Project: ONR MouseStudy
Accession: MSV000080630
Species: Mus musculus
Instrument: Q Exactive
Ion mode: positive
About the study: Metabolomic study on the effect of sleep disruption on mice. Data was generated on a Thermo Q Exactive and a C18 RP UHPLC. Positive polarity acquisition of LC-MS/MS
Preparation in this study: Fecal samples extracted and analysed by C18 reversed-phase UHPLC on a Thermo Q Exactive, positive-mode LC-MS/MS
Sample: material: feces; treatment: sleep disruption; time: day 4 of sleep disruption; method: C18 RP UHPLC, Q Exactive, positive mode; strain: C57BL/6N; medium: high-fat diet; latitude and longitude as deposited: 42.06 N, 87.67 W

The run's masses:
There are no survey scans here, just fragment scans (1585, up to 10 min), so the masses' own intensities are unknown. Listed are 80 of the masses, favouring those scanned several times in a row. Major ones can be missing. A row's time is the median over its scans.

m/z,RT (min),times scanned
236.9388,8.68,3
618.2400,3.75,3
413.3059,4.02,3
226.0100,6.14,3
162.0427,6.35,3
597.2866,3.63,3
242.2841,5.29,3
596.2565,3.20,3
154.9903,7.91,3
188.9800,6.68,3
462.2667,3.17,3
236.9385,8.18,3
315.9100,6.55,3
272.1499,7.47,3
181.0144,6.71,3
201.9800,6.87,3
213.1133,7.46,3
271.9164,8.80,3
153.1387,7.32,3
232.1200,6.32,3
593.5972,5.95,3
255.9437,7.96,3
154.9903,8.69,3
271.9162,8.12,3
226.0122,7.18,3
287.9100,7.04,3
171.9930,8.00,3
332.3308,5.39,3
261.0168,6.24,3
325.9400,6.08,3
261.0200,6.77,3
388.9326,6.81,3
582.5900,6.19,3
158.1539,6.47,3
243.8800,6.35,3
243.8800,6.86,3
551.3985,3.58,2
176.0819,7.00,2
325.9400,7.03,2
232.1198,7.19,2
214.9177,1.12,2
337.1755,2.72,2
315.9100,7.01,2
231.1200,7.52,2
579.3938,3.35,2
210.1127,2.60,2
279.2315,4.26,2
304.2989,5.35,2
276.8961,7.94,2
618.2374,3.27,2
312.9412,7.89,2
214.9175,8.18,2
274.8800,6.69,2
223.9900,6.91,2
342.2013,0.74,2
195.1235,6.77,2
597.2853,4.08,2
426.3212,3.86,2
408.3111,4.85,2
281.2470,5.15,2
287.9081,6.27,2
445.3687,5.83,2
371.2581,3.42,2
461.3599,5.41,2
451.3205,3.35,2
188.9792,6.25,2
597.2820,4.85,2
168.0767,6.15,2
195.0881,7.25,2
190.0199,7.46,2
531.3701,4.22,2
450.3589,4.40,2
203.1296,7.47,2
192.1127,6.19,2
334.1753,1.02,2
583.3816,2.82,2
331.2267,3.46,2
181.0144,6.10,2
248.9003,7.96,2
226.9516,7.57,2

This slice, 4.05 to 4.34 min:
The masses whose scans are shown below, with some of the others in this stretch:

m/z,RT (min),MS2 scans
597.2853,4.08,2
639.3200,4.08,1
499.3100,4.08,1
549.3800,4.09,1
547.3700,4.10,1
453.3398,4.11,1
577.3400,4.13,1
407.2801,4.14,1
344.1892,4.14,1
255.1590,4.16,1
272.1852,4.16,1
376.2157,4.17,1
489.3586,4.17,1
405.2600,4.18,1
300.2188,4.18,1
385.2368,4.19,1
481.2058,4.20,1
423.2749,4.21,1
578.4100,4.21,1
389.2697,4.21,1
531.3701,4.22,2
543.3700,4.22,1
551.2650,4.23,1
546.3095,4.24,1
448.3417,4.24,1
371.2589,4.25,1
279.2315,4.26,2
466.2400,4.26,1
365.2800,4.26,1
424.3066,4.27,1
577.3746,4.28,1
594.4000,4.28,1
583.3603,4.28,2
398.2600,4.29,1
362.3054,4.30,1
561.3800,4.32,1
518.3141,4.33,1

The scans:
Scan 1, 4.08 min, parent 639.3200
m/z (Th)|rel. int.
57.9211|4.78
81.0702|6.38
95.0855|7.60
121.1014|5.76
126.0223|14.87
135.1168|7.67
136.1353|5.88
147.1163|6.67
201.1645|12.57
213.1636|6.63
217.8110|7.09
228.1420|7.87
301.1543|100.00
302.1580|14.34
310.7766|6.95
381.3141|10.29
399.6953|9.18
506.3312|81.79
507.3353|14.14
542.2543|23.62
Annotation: Low-mass fragments fit 147.1163 C11H15+, 135.1168 C10H15+, 121.1014 C9H13+, 95.0855 C7H11+, 81.0702 C6H9+. No formula scored well. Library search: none.

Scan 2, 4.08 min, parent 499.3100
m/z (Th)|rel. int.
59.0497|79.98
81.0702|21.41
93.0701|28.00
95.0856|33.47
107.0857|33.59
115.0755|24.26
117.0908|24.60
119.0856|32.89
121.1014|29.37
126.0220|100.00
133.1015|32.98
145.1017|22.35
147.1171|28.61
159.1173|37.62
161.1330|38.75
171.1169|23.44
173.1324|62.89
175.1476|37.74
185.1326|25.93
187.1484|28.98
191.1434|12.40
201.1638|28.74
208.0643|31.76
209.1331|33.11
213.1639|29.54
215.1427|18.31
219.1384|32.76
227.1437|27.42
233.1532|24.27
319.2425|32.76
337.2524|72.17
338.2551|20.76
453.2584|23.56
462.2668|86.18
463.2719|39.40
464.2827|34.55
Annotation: Low-mass fragments fit 173.1324 C13H17+, 171.1169 C13H15+, 161.1330 C12H17+, 159.1173 C12H15+, 147.1171 C11H15+, 145.1017 C11H13+, 133.1015 C10H13+, 121.1014 C9H13+, 119.0856 C9H11+, 107.0857 C8H11+, 95.0856 C7H11+, 93.0701 C7H9+, 81.0702 C6H9+, 59.0497 C3H7O+. No formula scored well. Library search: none.

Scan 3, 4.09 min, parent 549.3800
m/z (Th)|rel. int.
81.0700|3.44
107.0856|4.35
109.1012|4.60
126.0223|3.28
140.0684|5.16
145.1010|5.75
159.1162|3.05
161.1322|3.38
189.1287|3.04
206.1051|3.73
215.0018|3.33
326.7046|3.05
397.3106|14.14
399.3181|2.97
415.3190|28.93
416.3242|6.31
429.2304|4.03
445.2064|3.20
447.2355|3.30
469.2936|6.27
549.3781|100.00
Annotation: Low-mass fragments fit 161.1322 C12H17+, 145.1010 C11H13+, 109.1012 C8H13+, 107.0856 C8H11+, 81.0700 C6H9+. No formula scored well. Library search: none.

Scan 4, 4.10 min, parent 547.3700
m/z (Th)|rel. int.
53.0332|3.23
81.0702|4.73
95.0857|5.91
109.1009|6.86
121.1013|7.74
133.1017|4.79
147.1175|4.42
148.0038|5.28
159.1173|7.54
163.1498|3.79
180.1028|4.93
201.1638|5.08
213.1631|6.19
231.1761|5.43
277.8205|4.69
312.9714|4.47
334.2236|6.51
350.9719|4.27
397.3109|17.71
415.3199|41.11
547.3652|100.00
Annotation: Low-mass fragments fit 159.1173 C12H15+, 147.1175 C11H15+, 133.1017 C10H13+, 121.1013 C9H13+, 109.1009 C8H13+, 95.0857 C7H11+, 81.0702 C6H9+. No formula scored well. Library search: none.

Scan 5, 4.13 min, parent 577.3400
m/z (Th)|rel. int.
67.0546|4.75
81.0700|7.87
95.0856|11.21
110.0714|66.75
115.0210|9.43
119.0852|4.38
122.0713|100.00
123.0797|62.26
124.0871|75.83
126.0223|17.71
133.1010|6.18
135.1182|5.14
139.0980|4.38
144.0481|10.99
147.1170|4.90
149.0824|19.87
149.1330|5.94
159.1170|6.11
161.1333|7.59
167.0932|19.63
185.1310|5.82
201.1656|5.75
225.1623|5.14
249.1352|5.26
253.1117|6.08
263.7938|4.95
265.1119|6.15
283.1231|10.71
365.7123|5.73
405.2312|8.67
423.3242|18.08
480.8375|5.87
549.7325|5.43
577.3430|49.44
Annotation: Low-mass fragments fit 161.1333 C12H17+, 159.1170 C12H15+, 149.1330 C11H17+, 133.1010 C10H13+, 95.0856 C7H11+, 81.0700 C6H9+. No formula scored well. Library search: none.

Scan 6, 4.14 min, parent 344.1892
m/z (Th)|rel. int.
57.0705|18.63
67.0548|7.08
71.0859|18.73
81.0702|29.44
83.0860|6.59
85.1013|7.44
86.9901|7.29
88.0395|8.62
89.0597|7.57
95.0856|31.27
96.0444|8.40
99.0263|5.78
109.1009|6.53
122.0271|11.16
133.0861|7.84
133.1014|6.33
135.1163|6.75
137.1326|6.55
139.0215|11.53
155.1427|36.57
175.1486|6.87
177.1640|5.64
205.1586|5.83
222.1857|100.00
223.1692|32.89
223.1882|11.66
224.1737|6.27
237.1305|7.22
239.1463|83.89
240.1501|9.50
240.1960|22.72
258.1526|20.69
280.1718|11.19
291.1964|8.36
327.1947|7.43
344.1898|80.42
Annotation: C17H30NO4S+; most likely C17H29NO4S as [M+H]+. No structure assigned. Confidence 0.76. Likely class: Carboxylic acids and derivatives.
Peak formulas, by exact mass:
m/z 57.0705 C4H9+
m/z 67.0548 C5H7+
m/z 71.0859 C5H11+
m/z 81.0702 C6H9+
m/z 83.0860 C6H11+
m/z 85.1013 C6H13+
m/z 86.9901 C3H3OS+
m/z 88.0395 C3H6NO2+
m/z 95.0856 C7H11+
m/z 96.0444 C5H6NO+
m/z 99.0263 C5H7S+
m/z 109.1009 C8H13+
m/z 122.0271 C3H8NO2S+
m/z 133.1014 C10H13+
m/z 135.1163 C10H15+
m/z 137.1326 C10H17+
m/z 139.0215 C7H7OS+
m/z 155.1427 C10H19O+
m/z 175.1486 C13H19+
m/z 177.1640 C13H21+
m/z 205.1586 C14H21O+
m/z 222.1857 C14H24NO+
m/z 223.1692 C14H23O2+
m/z 237.1305 C14H21OS+
m/z 239.1463 C14H23OS+
m/z 240.1960 C14H26NO2+
m/z 258.1526 C13H24NO2S+
m/z 280.1718 C16H26NOS+
m/z 344.1898 C17H30NO4S+ (precursor)

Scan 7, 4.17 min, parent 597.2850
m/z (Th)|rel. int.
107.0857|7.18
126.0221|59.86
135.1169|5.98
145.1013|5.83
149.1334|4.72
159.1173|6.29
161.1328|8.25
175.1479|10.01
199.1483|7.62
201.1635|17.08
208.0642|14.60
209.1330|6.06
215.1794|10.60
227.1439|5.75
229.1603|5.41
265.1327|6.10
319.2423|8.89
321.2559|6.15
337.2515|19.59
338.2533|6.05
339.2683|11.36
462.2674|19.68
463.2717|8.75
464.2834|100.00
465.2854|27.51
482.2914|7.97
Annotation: Tentatively Taurochenodeoxycholic acid 3-sulfate, CC(CCC(=O)NCCS(=O)(=O)O)C1CCC2C3C(O)CC4CC(OS(=O)(=O)O)CCC4(C)C3CCC12C or a related isomer (C26H45NO9S2, [M+NH4]+). Confidence 0.58.
Peak formulas, by exact mass:
m/z 107.0857 C8H11+
m/z 126.0221 C2H8NO3S+
m/z 135.1169 C10H15+
m/z 145.1013 C11H13+
m/z 149.1334 C11H17+
m/z 159.1173 C12H15+
m/z 161.1328 C12H17+
m/z 175.1479 C13H19+
m/z 199.1483 C15H19+
m/z 201.1635 C15H21+
m/z 208.0642 C7H14NO4S+
m/z 215.1794 C16H23+
m/z 227.1439 C16H19O+
m/z 229.1603 C16H21O+
m/z 265.1327 C17H17N2O+
m/z 339.2683 C24H35O+
m/z 462.2674 C22H40NO9+
Candidates for C26H45NO9S2 [M+NH4]+, with the chance of each:
Taurochenodeoxycholic acid 3-sulfate, CC(CCC(=O)NCCS(=O)(=O)O)C1CCC2C3C(O)CC4CC(OS(=O)(=O)O)CCC4(C)C3CCC12C (18%)
Taurochenodeoxycholic acid 7-sulfate, CC(CCC(=O)NCCS(=O)(=O)O)C1CCC2C3C(OS(=O)(=O)O)CC4CC(O)CCC4(C)C3CCC12C (4%)
something else (78%)

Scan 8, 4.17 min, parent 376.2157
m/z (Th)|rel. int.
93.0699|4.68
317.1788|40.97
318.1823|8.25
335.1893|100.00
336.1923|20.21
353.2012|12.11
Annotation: Formula candidates: C18H34NO5S+ 0.18. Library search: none.

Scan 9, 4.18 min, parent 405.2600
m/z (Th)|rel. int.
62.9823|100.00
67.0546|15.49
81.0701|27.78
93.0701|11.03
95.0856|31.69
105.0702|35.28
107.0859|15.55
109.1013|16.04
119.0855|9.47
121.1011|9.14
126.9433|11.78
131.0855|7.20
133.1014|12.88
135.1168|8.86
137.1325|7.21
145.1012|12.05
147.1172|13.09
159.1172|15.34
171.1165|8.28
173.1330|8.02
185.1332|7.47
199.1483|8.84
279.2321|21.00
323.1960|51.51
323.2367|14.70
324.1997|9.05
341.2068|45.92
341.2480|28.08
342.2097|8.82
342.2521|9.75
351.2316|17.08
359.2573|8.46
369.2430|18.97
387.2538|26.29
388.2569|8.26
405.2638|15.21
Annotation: Low-mass fragments fit 173.1330 C13H17+, 171.1165 C13H15+, 159.1172 C12H15+, 147.1172 C11H15+, 145.1012 C11H13+, 137.1325 C10H17+, 135.1168 C10H15+, 133.1014 C10H13+, 131.0855 C10H11+, 121.1011 C9H13+, 119.0855 C9H11+, 109.1013 C8H13+, 107.0859 C8H11+, 105.0702 C8H9+, 95.0856 C7H11+, 93.0701 C7H9+, 81.0701 C6H9+, 67.0546 C5H7+. No formula scored well. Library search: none.

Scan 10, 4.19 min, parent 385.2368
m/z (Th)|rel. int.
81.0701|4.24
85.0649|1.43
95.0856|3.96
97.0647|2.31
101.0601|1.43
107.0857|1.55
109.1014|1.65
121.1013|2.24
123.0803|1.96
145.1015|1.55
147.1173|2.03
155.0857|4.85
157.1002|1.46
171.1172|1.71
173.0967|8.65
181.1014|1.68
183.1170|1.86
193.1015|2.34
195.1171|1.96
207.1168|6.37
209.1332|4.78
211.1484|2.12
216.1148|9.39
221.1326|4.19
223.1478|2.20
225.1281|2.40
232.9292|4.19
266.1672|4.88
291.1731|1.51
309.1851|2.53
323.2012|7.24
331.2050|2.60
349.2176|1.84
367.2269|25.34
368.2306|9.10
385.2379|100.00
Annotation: The ion is C24H33O4+. Confidence 0.97.
Peak formulas, by exact mass:
m/z 81.0701 C6H9+
m/z 85.0649 C5H9O+
m/z 95.0856 C7H11+
m/z 97.0647 C6H9O+
m/z 101.0601 C5H9O2+
m/z 107.0857 C8H11+
m/z 109.1014 C8H13+
m/z 121.1013 C9H13+
m/z 123.0803 C8H11O+
m/z 145.1015 C11H13+
m/z 147.1173 C11H15+
m/z 155.0857 C12H11+
m/z 157.1002 C12H13+
m/z 171.1172 C13H15+
m/z 173.0967 C12H13O+
m/z 181.1014 C14H13+
m/z 183.1170 C14H15+
m/z 193.1015 C15H13+
m/z 195.1171 C15H15+
m/z 207.1168 C16H15+
m/z 209.1332 C16H17+
m/z 211.1484 C16H19+
m/z 216.1148 C14H16O2+•
m/z 221.1326 C17H17+
m/z 223.1478 C17H19+
m/z 225.1281 C16H17O+
m/z 266.1672 C19H22O+•
m/z 291.1731 C21H23O+
m/z 309.1851 C21H25O2+
m/z 323.2012 C22H27O2+
m/z 331.2050 C24H27O+
m/z 349.2176 C24H29O2+
m/z 367.2269 C24H31O3+
m/z 385.2379 C24H33O4+ (precursor)

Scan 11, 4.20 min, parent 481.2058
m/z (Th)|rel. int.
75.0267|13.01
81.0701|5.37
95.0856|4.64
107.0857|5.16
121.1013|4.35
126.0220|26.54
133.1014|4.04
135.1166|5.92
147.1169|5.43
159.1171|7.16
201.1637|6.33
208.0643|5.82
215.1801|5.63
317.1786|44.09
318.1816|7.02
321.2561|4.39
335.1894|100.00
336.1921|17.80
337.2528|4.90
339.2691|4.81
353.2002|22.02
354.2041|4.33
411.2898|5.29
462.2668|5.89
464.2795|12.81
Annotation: Low-mass fragments fit 159.1171 C12H15+, 147.1169 C11H15+, 135.1166 C10H15+, 107.0857 C8H11+, 81.0701 C6H9+. Formula candidates: C24H34KN4O2S+ 0.48. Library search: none.

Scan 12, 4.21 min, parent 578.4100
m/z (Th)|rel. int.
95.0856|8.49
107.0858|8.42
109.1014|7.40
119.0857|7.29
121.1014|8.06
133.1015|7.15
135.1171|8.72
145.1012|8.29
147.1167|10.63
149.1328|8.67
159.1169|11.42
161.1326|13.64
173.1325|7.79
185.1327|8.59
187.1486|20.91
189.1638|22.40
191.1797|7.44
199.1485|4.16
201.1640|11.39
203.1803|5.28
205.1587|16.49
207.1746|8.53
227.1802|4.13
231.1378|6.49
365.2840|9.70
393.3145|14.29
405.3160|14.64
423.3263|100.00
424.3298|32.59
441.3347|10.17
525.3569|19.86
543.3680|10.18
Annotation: C33H56NO7+; most likely C33H52O7 as [M+NH4]+. No structure assigned.

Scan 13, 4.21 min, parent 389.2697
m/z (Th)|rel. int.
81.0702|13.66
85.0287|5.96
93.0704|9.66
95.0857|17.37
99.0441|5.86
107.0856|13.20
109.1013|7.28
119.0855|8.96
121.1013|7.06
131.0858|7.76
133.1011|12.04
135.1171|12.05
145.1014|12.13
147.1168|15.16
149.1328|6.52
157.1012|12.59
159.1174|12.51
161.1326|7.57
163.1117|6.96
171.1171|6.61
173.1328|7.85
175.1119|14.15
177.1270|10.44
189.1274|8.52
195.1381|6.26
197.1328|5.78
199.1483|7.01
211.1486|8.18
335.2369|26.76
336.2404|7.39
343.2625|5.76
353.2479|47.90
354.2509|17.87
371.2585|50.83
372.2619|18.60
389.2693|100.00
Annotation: [M+H]+ of C24H36O4; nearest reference CC(CCC(=O)O)C1CCC2C3CC(=O)C4CC(=O)CCC4(C)C3CCC12C, or a close isomer.
Peak formulas, by exact mass:
m/z 95.0857 C7H11+
m/z 107.0856 C8H11+
m/z 119.0855 C9H11+
m/z 121.1013 C9H13+
m/z 131.0858 C10H11+
m/z 133.1011 C10H13+
m/z 135.1171 C10H15+
m/z 145.1014 C11H13+
m/z 147.1168 C11H15+
m/z 149.1328 C11H17+
m/z 157.1012 C12H13+
m/z 159.1174 C12H15+
m/z 161.1326 C12H17+
m/z 163.1117 C11H15O+
m/z 171.1171 C13H15+
m/z 173.1328 C13H17+
m/z 175.1119 C12H15O+
m/z 177.1270 C12H17O+
m/z 189.1274 C13H17O+
m/z 195.1381 C12H19O2+
m/z 197.1328 C15H17+
m/z 199.1483 C15H19+
m/z 211.1486 C16H19+
m/z 335.2369 C24H31O+
m/z 353.2479 C24H33O2+
m/z 371.2585 C24H35O3+
m/z 389.2693 C24H37O4+ (precursor)

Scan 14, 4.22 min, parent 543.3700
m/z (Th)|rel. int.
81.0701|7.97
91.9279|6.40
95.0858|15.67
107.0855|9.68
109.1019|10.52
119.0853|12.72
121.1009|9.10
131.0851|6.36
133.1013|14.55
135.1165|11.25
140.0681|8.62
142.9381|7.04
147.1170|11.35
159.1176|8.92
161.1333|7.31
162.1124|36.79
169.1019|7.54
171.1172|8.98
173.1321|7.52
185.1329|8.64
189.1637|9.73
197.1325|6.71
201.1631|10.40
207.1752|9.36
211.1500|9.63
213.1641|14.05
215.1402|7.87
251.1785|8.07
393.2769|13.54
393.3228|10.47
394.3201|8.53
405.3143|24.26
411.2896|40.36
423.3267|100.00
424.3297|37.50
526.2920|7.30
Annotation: Appears at about the same time as scan 12, and together they fit one molecule, C33H52O7, as [M+NH4]+ there and [M+H-H2O]+ here. So this ion is probably C33H51O6+.
Peak formulas, by exact mass:
m/z 81.0701 C6H9+
m/z 95.0858 C7H11+
m/z 107.0855 C8H11+
m/z 109.1019 C8H13+
m/z 119.0853 C9H11+
m/z 121.1009 C9H13+
m/z 131.0851 C10H11+
m/z 133.1013 C10H13+
m/z 135.1165 C10H15+
m/z 147.1170 C11H15+
m/z 159.1176 C12H15+
m/z 161.1333 C12H17+
m/z 169.1019 C13H13+
m/z 171.1172 C13H15+
m/z 173.1321 C13H17+
m/z 185.1329 C14H17+
m/z 189.1637 C14H21+
m/z 197.1325 C15H17+
m/z 201.1631 C15H21+
m/z 207.1752 C14H23O+
m/z 213.1641 C16H21+
m/z 251.1785 C19H23+
m/z 393.2769 C27H37O2+
m/z 393.3228 C21H45O6+
m/z 405.3143 C29H41O+
m/z 411.2896 C27H39O3+
m/z 423.3267 C29H43O2+

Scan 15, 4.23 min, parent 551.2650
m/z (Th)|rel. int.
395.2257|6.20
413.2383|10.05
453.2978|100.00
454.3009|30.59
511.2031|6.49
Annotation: Tentative composition C27H44NaO8S+. Confidence 0.76.
Peak formulas, by exact mass:
m/z 413.2383 C22H37O5S+
m/z 453.2978 C27H42NaO4+

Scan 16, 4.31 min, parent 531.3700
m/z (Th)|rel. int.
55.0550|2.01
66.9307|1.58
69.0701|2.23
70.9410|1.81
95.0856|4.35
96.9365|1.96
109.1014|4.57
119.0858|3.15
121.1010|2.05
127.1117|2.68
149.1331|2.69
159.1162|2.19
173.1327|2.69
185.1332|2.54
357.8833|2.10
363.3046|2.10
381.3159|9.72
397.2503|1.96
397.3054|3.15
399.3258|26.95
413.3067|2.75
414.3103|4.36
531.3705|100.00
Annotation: Tentative composition C32H51O6+. Confidence 0.76.
Peak formulas, by exact mass:
m/z 55.0550 C4H7+
m/z 69.0701 C5H9+
m/z 95.0856 C7H11+
m/z 109.1014 C8H13+
m/z 119.0858 C9H11+
m/z 121.1010 C9H13+
m/z 127.1117 C8H15O+
m/z 149.1331 C11H17+
m/z 159.1162 C12H15+
m/z 173.1327 C13H17+
m/z 185.1332 C14H17+
m/z 363.3046 C27H39+
m/z 381.3159 C27H41O+
m/z 399.3258 C27H43O2+
m/z 413.3067 C27H41O3+
m/z 414.3103 C27H42O3+•
m/z 531.3705 C32H51O6+ (precursor)
Candidates for C32H50O6 [M+H]+, with the chance of each:
C=C1CCC(O)CC1=CC=C1CC(OC(=O)CCCC(=O)O)CC2(C)C1CCC2C(C)CCCC(C)(C)O (7%)
C=C1CCC(OC(=O)CCCC(=O)O)CC1=CC=C1CCCC2(C)C1CCC2C(C)CCC(O)C(C)(C)O (4%)
something else (89%)

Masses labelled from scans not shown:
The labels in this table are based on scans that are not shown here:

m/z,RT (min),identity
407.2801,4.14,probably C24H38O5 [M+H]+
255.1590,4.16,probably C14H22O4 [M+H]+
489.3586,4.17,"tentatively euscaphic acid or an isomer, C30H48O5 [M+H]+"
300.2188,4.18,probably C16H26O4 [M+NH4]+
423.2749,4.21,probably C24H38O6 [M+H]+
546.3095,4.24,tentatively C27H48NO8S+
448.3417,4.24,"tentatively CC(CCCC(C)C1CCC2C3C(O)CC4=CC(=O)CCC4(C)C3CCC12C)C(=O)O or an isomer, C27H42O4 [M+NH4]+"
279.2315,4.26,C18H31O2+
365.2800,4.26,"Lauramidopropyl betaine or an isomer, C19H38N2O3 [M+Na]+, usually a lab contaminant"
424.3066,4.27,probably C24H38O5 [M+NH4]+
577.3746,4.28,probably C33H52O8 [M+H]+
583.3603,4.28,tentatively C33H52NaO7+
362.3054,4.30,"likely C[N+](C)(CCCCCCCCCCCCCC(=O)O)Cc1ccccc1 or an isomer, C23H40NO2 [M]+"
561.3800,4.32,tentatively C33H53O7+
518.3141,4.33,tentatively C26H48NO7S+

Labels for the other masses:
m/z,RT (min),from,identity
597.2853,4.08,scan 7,"tentatively Taurochenodeoxycholic acid 3-sulfate or an isomer, C26H45NO9S2 [M+NH4]+"
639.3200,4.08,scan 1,unlabelled
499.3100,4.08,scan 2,unlabelled
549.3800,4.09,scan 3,unlabelled
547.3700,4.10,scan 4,unlabelled
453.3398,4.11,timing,probably [M+H-2H2O]+ of the molecule that gives 489.3586 (tentatively euscaphic acid or an isomer)
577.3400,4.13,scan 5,unlabelled
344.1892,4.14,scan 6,probably C17H29NO4S [M+H]+
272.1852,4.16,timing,probably [M+NH4]+ of the molecule that gives 255.1590 (C14H22O4)
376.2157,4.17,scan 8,unlabelled
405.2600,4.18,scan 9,unlabelled
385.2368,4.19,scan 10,C24H33O4+
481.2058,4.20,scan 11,unlabelled
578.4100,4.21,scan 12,probably C33H52O7 [M+NH4]+
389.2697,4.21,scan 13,"tentatively CC(CCC(=O)O)C1CCC2C3CC(=O)C4CC(=O)CCC4(C)C3CCC12C or an isomer, C24H36O4 [M+H]+"
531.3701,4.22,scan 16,tentatively C32H51O6+
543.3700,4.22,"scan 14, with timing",probably [M+H-H2O]+ of the molecule that gives 578.4100 (C33H52O7)
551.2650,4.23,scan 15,tentatively C27H44NaO8S+
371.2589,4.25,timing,probably [M+H-H2O]+ of the molecule that gives 389.2697 (C24H36O4)
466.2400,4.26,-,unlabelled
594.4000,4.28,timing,probably [M+NH4]+ of the molecule that gives 577.3746 (C33H52O8)
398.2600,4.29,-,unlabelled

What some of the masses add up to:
- At 4.16 min, 2 masses probably come from one molecule, C14H22O4: 255.1590 [M+H]+ and 272.1852 [M+NH4]+.
- At 4.17 min, 2 masses probably come from one molecule, tentatively euscaphic acid or an isomer (C30H48O5): 489.3586 [M+H]+ and 453.3398 [M+H-2H2O]+.
- At 4.21 min, 2 masses probably come from one molecule, C33H52O7: 578.4100 [M+NH4]+ and 543.3700 [M+H-H2O]+.
- At 4.21 min, 2 masses probably come from one molecule, tentatively CC(CCC(=O)O)C1CCC2C3CC(=O)C4CC(=O)CCC4(C)C3CCC12C or an isomer (C24H36O4): 389.2697 [M+H]+ and 371.2589 [M+H-H2O]+.
- At 4.28 min, 2 masses probably come from one molecule, C33H52O8: 577.3746 [M+H]+ and 594.4000 [M+NH4]+.